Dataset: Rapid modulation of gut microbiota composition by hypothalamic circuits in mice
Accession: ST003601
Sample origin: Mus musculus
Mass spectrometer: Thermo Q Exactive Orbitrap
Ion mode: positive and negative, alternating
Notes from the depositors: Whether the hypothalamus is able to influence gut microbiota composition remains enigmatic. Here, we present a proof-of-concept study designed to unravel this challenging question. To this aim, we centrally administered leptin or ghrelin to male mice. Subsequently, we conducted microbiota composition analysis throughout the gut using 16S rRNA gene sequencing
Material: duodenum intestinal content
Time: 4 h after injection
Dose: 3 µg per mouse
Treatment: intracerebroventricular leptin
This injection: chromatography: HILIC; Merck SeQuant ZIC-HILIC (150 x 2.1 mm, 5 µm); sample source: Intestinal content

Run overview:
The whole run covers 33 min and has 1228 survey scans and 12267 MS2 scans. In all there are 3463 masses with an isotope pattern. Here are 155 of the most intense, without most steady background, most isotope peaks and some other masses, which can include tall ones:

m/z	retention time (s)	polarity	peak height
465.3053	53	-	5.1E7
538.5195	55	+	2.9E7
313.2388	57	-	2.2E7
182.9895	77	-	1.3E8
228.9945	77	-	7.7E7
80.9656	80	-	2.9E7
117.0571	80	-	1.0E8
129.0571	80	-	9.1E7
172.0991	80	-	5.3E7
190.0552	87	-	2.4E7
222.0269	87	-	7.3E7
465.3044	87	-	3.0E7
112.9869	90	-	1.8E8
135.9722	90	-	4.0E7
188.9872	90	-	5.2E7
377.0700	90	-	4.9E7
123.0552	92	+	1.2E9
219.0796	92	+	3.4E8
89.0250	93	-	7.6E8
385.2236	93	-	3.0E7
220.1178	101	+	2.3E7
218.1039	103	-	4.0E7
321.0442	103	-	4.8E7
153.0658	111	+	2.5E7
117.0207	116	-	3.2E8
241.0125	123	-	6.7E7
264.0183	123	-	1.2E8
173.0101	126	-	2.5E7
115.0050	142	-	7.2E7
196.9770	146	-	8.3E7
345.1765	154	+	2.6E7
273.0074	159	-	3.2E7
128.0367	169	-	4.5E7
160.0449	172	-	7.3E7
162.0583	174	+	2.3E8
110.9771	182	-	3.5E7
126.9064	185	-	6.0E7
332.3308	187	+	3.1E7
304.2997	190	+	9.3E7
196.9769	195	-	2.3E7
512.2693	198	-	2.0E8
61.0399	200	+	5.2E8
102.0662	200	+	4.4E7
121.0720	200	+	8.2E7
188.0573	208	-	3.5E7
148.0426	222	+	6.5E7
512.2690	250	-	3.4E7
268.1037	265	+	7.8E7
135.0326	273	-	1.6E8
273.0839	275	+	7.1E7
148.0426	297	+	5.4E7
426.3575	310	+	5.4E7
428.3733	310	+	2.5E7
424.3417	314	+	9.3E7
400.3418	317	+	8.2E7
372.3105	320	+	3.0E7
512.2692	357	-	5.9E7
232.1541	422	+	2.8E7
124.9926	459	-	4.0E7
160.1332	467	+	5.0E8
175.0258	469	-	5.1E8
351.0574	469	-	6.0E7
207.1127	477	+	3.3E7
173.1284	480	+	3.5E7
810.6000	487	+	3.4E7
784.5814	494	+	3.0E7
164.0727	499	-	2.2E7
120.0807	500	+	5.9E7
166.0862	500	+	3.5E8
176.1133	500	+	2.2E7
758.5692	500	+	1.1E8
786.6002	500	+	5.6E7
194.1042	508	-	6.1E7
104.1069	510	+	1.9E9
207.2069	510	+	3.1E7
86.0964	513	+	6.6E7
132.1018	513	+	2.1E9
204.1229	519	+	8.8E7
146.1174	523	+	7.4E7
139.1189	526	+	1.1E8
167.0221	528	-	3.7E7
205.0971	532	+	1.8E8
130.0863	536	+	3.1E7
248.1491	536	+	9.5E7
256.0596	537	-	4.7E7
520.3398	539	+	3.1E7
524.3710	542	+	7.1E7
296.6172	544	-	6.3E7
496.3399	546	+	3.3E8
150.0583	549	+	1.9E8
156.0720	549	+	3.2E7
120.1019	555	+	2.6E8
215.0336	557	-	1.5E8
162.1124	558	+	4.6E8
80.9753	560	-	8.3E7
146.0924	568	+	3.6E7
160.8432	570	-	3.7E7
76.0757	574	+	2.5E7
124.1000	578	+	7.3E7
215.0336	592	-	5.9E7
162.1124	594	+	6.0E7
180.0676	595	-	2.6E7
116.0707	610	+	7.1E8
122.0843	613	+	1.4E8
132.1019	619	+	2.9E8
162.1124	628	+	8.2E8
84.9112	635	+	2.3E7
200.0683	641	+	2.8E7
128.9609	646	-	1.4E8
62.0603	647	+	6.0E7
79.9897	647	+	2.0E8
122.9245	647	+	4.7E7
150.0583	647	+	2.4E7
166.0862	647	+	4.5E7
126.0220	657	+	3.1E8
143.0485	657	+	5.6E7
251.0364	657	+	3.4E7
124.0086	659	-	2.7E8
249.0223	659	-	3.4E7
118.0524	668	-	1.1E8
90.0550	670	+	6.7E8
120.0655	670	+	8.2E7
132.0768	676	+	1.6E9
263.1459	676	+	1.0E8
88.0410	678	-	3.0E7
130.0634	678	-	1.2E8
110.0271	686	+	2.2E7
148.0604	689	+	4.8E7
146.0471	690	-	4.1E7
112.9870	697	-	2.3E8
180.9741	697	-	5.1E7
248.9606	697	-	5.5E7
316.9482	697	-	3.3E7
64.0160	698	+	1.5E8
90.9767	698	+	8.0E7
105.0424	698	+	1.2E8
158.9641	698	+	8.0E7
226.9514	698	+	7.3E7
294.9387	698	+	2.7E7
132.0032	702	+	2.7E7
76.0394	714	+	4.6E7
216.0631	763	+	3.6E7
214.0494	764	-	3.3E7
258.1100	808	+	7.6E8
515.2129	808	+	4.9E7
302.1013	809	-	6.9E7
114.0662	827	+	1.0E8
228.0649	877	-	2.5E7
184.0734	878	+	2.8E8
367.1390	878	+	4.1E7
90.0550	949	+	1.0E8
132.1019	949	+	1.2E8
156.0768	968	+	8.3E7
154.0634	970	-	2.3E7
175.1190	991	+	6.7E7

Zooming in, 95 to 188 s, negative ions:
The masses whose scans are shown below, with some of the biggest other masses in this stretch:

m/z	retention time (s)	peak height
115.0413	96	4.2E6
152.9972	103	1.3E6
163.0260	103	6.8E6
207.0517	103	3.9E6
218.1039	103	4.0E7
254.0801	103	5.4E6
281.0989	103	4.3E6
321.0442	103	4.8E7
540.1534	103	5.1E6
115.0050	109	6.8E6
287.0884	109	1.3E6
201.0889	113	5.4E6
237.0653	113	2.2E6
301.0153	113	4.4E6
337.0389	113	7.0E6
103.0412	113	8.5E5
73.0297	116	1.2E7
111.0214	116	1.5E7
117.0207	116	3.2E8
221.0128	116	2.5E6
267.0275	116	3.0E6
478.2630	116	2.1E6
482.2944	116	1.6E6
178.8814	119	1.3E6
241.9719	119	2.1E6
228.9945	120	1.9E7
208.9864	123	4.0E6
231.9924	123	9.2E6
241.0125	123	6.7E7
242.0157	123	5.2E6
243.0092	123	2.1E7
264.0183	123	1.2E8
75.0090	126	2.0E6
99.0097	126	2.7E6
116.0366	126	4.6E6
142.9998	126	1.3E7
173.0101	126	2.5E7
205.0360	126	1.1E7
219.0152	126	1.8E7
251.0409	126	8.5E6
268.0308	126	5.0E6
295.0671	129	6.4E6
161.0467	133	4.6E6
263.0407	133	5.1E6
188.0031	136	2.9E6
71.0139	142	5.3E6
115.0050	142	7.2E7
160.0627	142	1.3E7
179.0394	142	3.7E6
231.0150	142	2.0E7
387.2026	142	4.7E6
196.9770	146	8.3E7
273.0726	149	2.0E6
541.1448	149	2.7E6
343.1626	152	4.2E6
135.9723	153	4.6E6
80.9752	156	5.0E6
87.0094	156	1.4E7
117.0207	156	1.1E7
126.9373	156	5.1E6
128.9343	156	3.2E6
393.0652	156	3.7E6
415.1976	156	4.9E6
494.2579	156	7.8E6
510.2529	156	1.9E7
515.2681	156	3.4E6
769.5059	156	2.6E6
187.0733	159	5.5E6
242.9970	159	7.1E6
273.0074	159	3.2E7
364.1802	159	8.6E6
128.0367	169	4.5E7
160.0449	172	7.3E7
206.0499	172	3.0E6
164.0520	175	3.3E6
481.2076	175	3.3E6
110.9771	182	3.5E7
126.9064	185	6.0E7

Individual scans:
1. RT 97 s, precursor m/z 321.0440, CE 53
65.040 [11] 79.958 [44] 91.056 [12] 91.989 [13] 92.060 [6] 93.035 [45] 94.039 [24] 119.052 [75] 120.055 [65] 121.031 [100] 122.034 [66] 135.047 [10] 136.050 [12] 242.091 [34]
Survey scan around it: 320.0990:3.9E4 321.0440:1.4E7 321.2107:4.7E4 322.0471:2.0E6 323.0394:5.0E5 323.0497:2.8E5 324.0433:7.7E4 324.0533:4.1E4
Likely formula C15H14O6S ([M-H]-, ion C15H13O6S-).

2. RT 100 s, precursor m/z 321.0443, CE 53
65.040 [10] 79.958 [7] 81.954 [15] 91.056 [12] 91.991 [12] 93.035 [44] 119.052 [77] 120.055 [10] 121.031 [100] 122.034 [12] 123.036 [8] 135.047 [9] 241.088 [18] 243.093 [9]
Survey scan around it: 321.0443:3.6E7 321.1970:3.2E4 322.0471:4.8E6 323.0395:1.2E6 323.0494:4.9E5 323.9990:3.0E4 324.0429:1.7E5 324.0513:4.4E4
The ion is C15H13O6S-.

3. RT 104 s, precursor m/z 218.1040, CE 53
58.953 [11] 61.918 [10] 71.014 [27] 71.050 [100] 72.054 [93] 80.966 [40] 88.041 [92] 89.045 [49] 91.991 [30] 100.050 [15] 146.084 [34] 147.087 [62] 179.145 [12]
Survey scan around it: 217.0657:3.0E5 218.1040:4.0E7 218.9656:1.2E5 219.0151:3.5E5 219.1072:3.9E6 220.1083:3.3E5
Likely pantothenic acid, CC(C)(CO)C(O)C(=O)NCCC(=O)O (C9H17NO5, [M-H]-).

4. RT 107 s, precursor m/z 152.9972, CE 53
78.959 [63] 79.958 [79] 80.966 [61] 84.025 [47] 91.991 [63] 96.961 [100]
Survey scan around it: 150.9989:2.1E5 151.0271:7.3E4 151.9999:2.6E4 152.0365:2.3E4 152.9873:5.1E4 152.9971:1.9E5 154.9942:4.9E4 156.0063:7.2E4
Reads as inorganic or metal-containing ion. Estimated probability 0.65.

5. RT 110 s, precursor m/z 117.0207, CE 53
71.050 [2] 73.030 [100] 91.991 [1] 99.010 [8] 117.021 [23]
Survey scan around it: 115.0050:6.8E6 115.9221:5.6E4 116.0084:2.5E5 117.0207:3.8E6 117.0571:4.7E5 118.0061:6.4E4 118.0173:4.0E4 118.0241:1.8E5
Reads as inorganic or metal-containing ion. A better scan would help confirm this. Estimated probability 0.78.

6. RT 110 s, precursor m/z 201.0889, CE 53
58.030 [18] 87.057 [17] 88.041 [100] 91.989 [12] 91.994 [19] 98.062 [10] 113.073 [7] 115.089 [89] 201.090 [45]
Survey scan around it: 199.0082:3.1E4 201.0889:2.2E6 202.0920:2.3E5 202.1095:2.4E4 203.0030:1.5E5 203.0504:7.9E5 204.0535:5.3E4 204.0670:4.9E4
Likely 2-[[(2S)-2-acetamidopropanoyl]amino]propanoic acid, CC(=O)NC(C)C(=O)NC(C)C(=O)O or a close isomer (C8H14N2O4, [M-H]-). Estimated probability 0.72.
Annotated peaks:
- 58.030 = C2H4NO-
- 87.057 = C3H7N2O-
- 88.041 = C3H6NO2-
- 98.062 = C5H8NO-
- 113.073 = C5H9N2O- loss of C3H4O3
- 201.090 = C8H13N2O4- (precursor)

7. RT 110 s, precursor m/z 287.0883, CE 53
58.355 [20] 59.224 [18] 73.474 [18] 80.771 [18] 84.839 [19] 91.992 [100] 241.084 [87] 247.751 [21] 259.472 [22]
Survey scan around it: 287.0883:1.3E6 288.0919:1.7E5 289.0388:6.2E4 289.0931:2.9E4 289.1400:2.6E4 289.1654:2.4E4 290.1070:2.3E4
Tentative composition C11H15N2O7-.

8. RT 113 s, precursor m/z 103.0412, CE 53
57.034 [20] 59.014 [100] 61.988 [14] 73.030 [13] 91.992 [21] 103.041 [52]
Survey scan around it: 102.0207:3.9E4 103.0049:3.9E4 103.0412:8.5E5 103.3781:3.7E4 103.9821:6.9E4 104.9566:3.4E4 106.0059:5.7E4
Neutral losses: CH2O to 73.030. By mass alone: 59.014 C2H3O2-, 57.034 C3H5O-.

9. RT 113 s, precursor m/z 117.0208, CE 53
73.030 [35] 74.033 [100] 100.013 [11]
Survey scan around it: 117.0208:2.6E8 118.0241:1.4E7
Reads as inorganic or metal-containing ion. A better scan would help confirm this. Estimated probability 0.78.

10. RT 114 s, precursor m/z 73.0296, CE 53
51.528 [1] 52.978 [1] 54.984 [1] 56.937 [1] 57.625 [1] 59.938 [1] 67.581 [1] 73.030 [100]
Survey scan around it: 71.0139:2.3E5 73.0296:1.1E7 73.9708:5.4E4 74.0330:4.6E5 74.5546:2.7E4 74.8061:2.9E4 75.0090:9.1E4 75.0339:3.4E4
The ion is C3H5O2-. A better scan would help confirm this.

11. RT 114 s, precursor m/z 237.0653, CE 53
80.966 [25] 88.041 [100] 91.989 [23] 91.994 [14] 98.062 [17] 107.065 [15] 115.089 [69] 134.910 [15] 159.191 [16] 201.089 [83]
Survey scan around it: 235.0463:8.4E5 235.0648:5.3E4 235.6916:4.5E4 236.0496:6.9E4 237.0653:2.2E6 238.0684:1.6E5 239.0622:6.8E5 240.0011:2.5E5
Elutes with scan 6, and together they fit one molecule, C8H14N2O4, as [M-H]- there and [M+Cl]- here. Likely 2-[[(2S)-2-acetamidopropanoyl]amino]propanoic acid, CC(=O)NC(C)C(=O)NC(C)C(=O)O or a close isomer (C8H14N2O4, [M+Cl]-). Estimated probability 0.71.
Annotated peaks:
- 88.041 = C3H6NO2-
- 98.062 = C5H8NO-
- 201.089 = C8H13N2O4- loss of HCl

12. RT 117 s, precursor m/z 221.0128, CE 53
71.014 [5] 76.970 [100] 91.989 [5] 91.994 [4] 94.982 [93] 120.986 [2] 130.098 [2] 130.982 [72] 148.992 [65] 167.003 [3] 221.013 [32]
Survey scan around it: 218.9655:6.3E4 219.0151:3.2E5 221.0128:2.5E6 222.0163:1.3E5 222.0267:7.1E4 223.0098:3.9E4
Reads as inorganic or metal-containing ion. Estimated probability 0.80.

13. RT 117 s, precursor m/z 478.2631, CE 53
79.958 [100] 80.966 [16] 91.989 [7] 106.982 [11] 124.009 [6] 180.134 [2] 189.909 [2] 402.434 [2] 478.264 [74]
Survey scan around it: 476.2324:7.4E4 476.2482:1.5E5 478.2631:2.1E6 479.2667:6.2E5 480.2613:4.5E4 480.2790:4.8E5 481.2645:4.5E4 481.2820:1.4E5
Candidate ion formulas, none certain: C26H40NO5S- 0.54. Top candidate: [M-H]- of C26H41NO5S.

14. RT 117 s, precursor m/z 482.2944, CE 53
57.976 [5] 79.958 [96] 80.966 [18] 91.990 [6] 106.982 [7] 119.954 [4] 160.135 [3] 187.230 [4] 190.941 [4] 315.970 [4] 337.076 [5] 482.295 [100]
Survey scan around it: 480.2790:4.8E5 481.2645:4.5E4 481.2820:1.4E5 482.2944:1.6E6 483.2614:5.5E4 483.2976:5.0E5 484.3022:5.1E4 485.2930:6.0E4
Likely formula C26H45NO5S ([M-H]-, ion C26H44NO5S-). Estimated probability 0.97.
Candidates for C26H45NO5S [M-H]-, with the chance of each:
- CC(CCC(=O)O)C1CCC2C3CCC4CC(NCCS(=O)(=O)O)CCC4(C)C3CCC12C: 16%
- CC(CCC(=O)NCCS(=O)(=O)O)C1CCC2C3C(O)CC4CCCCC4(C)C3CCC12C: 12%
- Taurolithocholic acid, CC(CCC(=O)NCCS(=O)(=O)O)C1CCC2C3CCC4CC(O)CCC4(C)C3CCC12C: 5%
- not listed: 67%
Annotated peaks:
- 57.976 = CNS-
- 80.966 = HO3S-
- 482.295 = C26H44NO5S- (precursor)

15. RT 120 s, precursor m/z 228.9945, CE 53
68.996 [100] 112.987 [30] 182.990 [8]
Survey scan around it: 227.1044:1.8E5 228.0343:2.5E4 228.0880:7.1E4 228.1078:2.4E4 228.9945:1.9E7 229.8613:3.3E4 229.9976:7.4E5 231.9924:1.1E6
Tentative composition C4H3F6O4-. Estimated probability 0.84.
Annotated peaks:
- 68.996 = CF3-
- 182.990 = C3HF6O2- loss of CH2O2

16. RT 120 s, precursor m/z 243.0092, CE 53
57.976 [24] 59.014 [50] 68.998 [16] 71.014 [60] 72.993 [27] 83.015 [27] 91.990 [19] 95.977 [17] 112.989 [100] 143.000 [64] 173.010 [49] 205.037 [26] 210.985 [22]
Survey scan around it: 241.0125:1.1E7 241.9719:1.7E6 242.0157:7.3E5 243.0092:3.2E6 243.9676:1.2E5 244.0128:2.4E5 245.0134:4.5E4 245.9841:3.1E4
By mass alone: 72.993 C2HO3-, 71.014 C3H3O2-, 59.014 C2H3O2-.

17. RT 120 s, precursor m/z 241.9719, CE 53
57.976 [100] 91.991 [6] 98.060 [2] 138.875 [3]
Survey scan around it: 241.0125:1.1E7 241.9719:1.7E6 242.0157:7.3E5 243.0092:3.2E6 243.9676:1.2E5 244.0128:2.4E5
Reads as inorganic or metal-containing ion. Estimated probability 0.65.

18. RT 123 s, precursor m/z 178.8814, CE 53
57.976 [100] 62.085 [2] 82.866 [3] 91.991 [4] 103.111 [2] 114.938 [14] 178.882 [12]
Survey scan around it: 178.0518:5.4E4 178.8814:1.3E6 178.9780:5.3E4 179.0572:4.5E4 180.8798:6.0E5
Reads as inorganic or metal-containing ion. Estimated probability 0.80.

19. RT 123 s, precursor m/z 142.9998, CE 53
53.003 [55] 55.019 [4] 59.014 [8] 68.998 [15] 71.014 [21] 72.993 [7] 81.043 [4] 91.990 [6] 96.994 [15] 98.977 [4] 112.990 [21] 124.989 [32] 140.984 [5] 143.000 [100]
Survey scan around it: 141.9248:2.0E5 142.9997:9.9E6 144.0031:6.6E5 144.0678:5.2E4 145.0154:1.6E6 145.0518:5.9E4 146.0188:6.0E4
Neutral losses: H2O to 124.989, CH2O to 112.990, CH2O2 to 96.994. By mass alone: 72.993 C2HO3-, 71.014 C3H3O2-, 55.019 C3H3O-.

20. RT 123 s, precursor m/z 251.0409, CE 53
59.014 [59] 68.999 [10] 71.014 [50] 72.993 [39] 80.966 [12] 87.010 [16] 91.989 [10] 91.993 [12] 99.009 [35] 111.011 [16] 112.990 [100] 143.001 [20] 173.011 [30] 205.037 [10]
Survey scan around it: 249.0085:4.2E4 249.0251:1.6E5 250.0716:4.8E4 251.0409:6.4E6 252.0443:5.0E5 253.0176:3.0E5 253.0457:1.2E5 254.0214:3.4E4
Tentative composition C8H11O9-. Estimated probability 0.89.
Annotated peaks:
- 59.014 = C2H3O2-
- 68.999 = C3HO2-
- 71.014 = C3H3O2-
- 72.993 = C2HO3-
- 87.010 = C3H3O3-
- 99.009 = C4H3O3-

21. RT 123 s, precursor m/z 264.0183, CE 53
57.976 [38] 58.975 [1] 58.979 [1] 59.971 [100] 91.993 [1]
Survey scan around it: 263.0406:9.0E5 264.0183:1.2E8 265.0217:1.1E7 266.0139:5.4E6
Reads as inorganic or metal-containing ion. A better scan would help confirm this. Estimated probability 0.78.

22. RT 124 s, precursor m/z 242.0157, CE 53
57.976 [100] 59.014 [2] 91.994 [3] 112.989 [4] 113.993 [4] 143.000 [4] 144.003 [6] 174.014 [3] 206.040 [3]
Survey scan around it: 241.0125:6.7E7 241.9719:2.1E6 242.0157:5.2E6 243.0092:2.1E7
Candidate ion formulas, none certain: C9H9ClN3OS- 0.35.

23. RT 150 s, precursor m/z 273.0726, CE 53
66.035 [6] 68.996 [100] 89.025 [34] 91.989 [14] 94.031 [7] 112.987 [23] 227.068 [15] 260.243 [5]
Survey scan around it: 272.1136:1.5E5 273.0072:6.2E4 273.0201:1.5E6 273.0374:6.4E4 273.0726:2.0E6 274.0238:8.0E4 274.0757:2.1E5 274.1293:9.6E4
Neutral losses: CH2O2 to 227.068. By mass alone: 66.035 C4H4N-.

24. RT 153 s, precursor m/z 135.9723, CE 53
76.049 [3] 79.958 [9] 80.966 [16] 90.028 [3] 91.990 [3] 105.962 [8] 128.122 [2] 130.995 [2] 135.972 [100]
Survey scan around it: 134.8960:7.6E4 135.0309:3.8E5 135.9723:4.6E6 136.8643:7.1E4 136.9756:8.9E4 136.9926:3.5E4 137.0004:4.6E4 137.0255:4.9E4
Reads as inorganic or metal-containing ion. A better scan would help confirm this. Estimated probability 0.78.

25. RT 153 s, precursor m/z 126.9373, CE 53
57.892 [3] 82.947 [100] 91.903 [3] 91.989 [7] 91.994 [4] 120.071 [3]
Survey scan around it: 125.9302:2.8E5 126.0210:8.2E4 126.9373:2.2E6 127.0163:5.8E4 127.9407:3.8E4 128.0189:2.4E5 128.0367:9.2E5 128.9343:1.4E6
Reads as inorganic or metal-containing ion. A better scan would help confirm this. Estimated probability 0.78.

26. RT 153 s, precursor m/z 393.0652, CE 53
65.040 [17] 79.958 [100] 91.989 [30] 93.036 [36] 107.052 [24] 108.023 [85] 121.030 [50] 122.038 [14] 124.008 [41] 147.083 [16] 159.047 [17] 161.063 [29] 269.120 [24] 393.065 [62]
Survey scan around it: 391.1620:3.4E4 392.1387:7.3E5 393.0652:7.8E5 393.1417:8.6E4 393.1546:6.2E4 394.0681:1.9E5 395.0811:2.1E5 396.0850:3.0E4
Likely formula C18H18O8S ([M-H]-, ion C18H17O8S-).

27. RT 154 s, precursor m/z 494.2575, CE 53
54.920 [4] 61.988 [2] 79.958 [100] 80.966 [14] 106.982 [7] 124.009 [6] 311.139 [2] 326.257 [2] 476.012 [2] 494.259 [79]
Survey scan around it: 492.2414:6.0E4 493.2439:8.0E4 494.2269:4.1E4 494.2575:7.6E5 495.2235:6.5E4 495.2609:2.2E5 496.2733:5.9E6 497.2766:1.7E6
Likely formula C26H41NO6S ([M-H]-, ion C26H40NO6S-). Estimated probability 0.87.
Candidates for C26H41NO6S [M-H]-, with the chance of each:
- CC(=CCC(=O)NCCS(=O)(=O)O)C1CCC2C3C(O)CC4CC(=O)CCC4(C)C3CCC12C: 6%
- CC(CCC(=O)NCCS(=O)(=O)O)C1CCC2C3C=CC4CC(=O)CCC4(C)C3CC(O)C12C (in silico): 4%
- not listed: 90%
Annotated peaks:
- 80.966 = HO3S-
- 494.259 = C26H40NO6S- (precursor)

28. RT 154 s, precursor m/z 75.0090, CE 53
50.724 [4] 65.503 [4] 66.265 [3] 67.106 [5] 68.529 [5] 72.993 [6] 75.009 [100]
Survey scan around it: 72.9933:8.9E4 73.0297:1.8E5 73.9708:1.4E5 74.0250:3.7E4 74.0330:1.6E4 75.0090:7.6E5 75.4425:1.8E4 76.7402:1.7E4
The ion is C2H3O3-. A better scan would help confirm this.

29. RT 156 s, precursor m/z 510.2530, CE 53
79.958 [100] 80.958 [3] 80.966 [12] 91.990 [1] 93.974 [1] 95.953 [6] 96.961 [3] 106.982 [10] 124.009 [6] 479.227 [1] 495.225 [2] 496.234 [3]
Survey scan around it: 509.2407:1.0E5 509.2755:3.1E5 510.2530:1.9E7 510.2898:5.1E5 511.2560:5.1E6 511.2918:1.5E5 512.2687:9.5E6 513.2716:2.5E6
Candidate ion formulas, none certain: C26H40NO7S- 0.44.

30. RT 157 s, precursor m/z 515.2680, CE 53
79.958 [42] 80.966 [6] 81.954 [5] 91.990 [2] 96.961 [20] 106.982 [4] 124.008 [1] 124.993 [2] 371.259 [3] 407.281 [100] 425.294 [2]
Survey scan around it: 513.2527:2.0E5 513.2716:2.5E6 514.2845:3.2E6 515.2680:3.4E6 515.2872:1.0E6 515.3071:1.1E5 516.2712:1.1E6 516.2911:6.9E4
Candidate ion formulas, none certain: C26H43O8S- 0.28.

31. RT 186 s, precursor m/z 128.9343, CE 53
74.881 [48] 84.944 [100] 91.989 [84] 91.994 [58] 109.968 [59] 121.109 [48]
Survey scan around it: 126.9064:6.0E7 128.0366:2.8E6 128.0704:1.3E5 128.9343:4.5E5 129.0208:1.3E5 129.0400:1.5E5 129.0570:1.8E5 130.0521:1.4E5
Reads as inorganic or metal-containing ion. A better scan would help confirm this. Estimated probability 0.78. The spectrum may be mixed.

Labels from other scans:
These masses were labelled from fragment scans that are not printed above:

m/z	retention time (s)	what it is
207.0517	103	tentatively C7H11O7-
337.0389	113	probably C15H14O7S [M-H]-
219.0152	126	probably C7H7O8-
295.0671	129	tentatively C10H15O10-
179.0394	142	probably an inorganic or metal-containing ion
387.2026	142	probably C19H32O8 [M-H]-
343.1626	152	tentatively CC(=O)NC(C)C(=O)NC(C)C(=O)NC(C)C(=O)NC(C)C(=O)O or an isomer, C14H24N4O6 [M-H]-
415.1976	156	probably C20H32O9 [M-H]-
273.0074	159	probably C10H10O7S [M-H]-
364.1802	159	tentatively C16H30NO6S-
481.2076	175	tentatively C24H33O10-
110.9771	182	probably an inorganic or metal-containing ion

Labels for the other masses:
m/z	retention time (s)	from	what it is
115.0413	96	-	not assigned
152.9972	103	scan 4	probably an inorganic or metal-containing ion
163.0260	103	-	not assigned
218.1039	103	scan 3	likely pantothenic acid, C9H17NO5 [M-H]-
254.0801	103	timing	probably [M+Cl]- of the molecule that gives 218.1039 (likely pantothenic acid)
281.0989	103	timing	probably [M+NO3]- of the molecule that gives 218.1039 (likely pantothenic acid)
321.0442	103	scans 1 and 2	probably C15H14O6S [M-H]-
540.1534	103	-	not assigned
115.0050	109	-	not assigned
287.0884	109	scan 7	tentatively C11H15N2O7-
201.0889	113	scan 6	likely 2-[[(2S)-2-acetamidopropanoyl]amino]propanoic acid or an isomer, C8H14N2O4 [M-H]-
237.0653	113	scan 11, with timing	probably [M+Cl]- of the molecule that gives 201.0889 (C8H14N2O4)
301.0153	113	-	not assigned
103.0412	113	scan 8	not assigned
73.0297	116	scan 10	probably C3H5O2-
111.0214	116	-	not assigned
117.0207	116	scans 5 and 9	probably an inorganic or metal-containing ion
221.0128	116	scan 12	probably an inorganic or metal-containing ion
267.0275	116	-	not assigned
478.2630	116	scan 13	not assigned
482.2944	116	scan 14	probably C26H45NO5S [M-H]-
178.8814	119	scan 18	probably an inorganic or metal-containing ion
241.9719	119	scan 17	probably an inorganic or metal-containing ion
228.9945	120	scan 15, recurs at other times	tentatively C4H3F6O4- (perhaps background, or a peak's tail)
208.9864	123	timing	probably [M+Cl]- of the molecule that gives 219.0152 (C6H6O6)
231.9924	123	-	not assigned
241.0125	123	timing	probably [M+Cl]- of the molecule that gives 251.0409 (tentatively C7H10O7)
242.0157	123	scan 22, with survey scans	probably an isotope peak of 241.0125
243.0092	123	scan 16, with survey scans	probably an isotope peak of 241.0125
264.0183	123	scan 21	probably an inorganic or metal-containing ion
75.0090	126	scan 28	probably C2H3O3-
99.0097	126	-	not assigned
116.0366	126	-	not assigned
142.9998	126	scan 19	not assigned
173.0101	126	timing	probably [M-H]- of the molecule that gives 219.0152 (C6H6O6)
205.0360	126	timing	probably [M-H]- of the molecule that gives 251.0409 (tentatively C7H10O7)
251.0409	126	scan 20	tentatively C8H11O9-, which with 205.0360, 241.0125 and 268.0308 fits [M+HCOO]- of C7H10O7
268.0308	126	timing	probably [M+NO3]- of the molecule that gives 251.0409 (tentatively C7H10O7)
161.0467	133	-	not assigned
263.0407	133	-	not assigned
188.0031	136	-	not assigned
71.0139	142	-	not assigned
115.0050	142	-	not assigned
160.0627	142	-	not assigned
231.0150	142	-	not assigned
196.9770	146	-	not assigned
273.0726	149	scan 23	not assigned
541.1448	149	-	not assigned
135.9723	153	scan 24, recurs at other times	probably an inorganic or metal-containing ion (perhaps background, or a peak's tail)
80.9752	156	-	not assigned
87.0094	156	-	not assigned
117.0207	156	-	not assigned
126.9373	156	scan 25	probably an inorganic or metal-containing ion
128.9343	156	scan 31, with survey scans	probably an isotope peak of 126.9373
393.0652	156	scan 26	probably C18H18O8S [M-H]-
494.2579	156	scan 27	probably C26H41NO6S [M-H]-
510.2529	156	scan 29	not assigned
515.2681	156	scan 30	not assigned
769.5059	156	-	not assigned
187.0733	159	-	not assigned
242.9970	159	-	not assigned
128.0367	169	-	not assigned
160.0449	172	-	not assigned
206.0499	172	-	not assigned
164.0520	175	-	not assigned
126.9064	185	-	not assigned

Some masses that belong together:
- At 103 s, 3 masses probably come from one molecule, likely pantothenic acid (C9H17NO5): 218.1039 [M-H]-, 254.0801 [M+Cl]- and 281.0989 [M+NO3]-.
- At 113 s, 2 masses probably come from one molecule, likely 2-[[(2S)-2-acetamidopropanoyl]amino]propanoic acid or an isomer (C8H14N2O4): 201.0889 [M-H]- and 237.0653 [M+Cl]-.
- At 126 s, 4 masses probably come from one molecule, C7H10O7: 251.0409 [M+HCOO]-, 205.0360 [M-H]-, 241.0125 [M+Cl]- and 268.0308 [M+NO3]-.
- At 126 s, 3 masses probably come from one molecule, C6H6O6: 219.0152 [M+HCOO]-, 173.0101 [M-H]- and 208.9864 [M+Cl]-.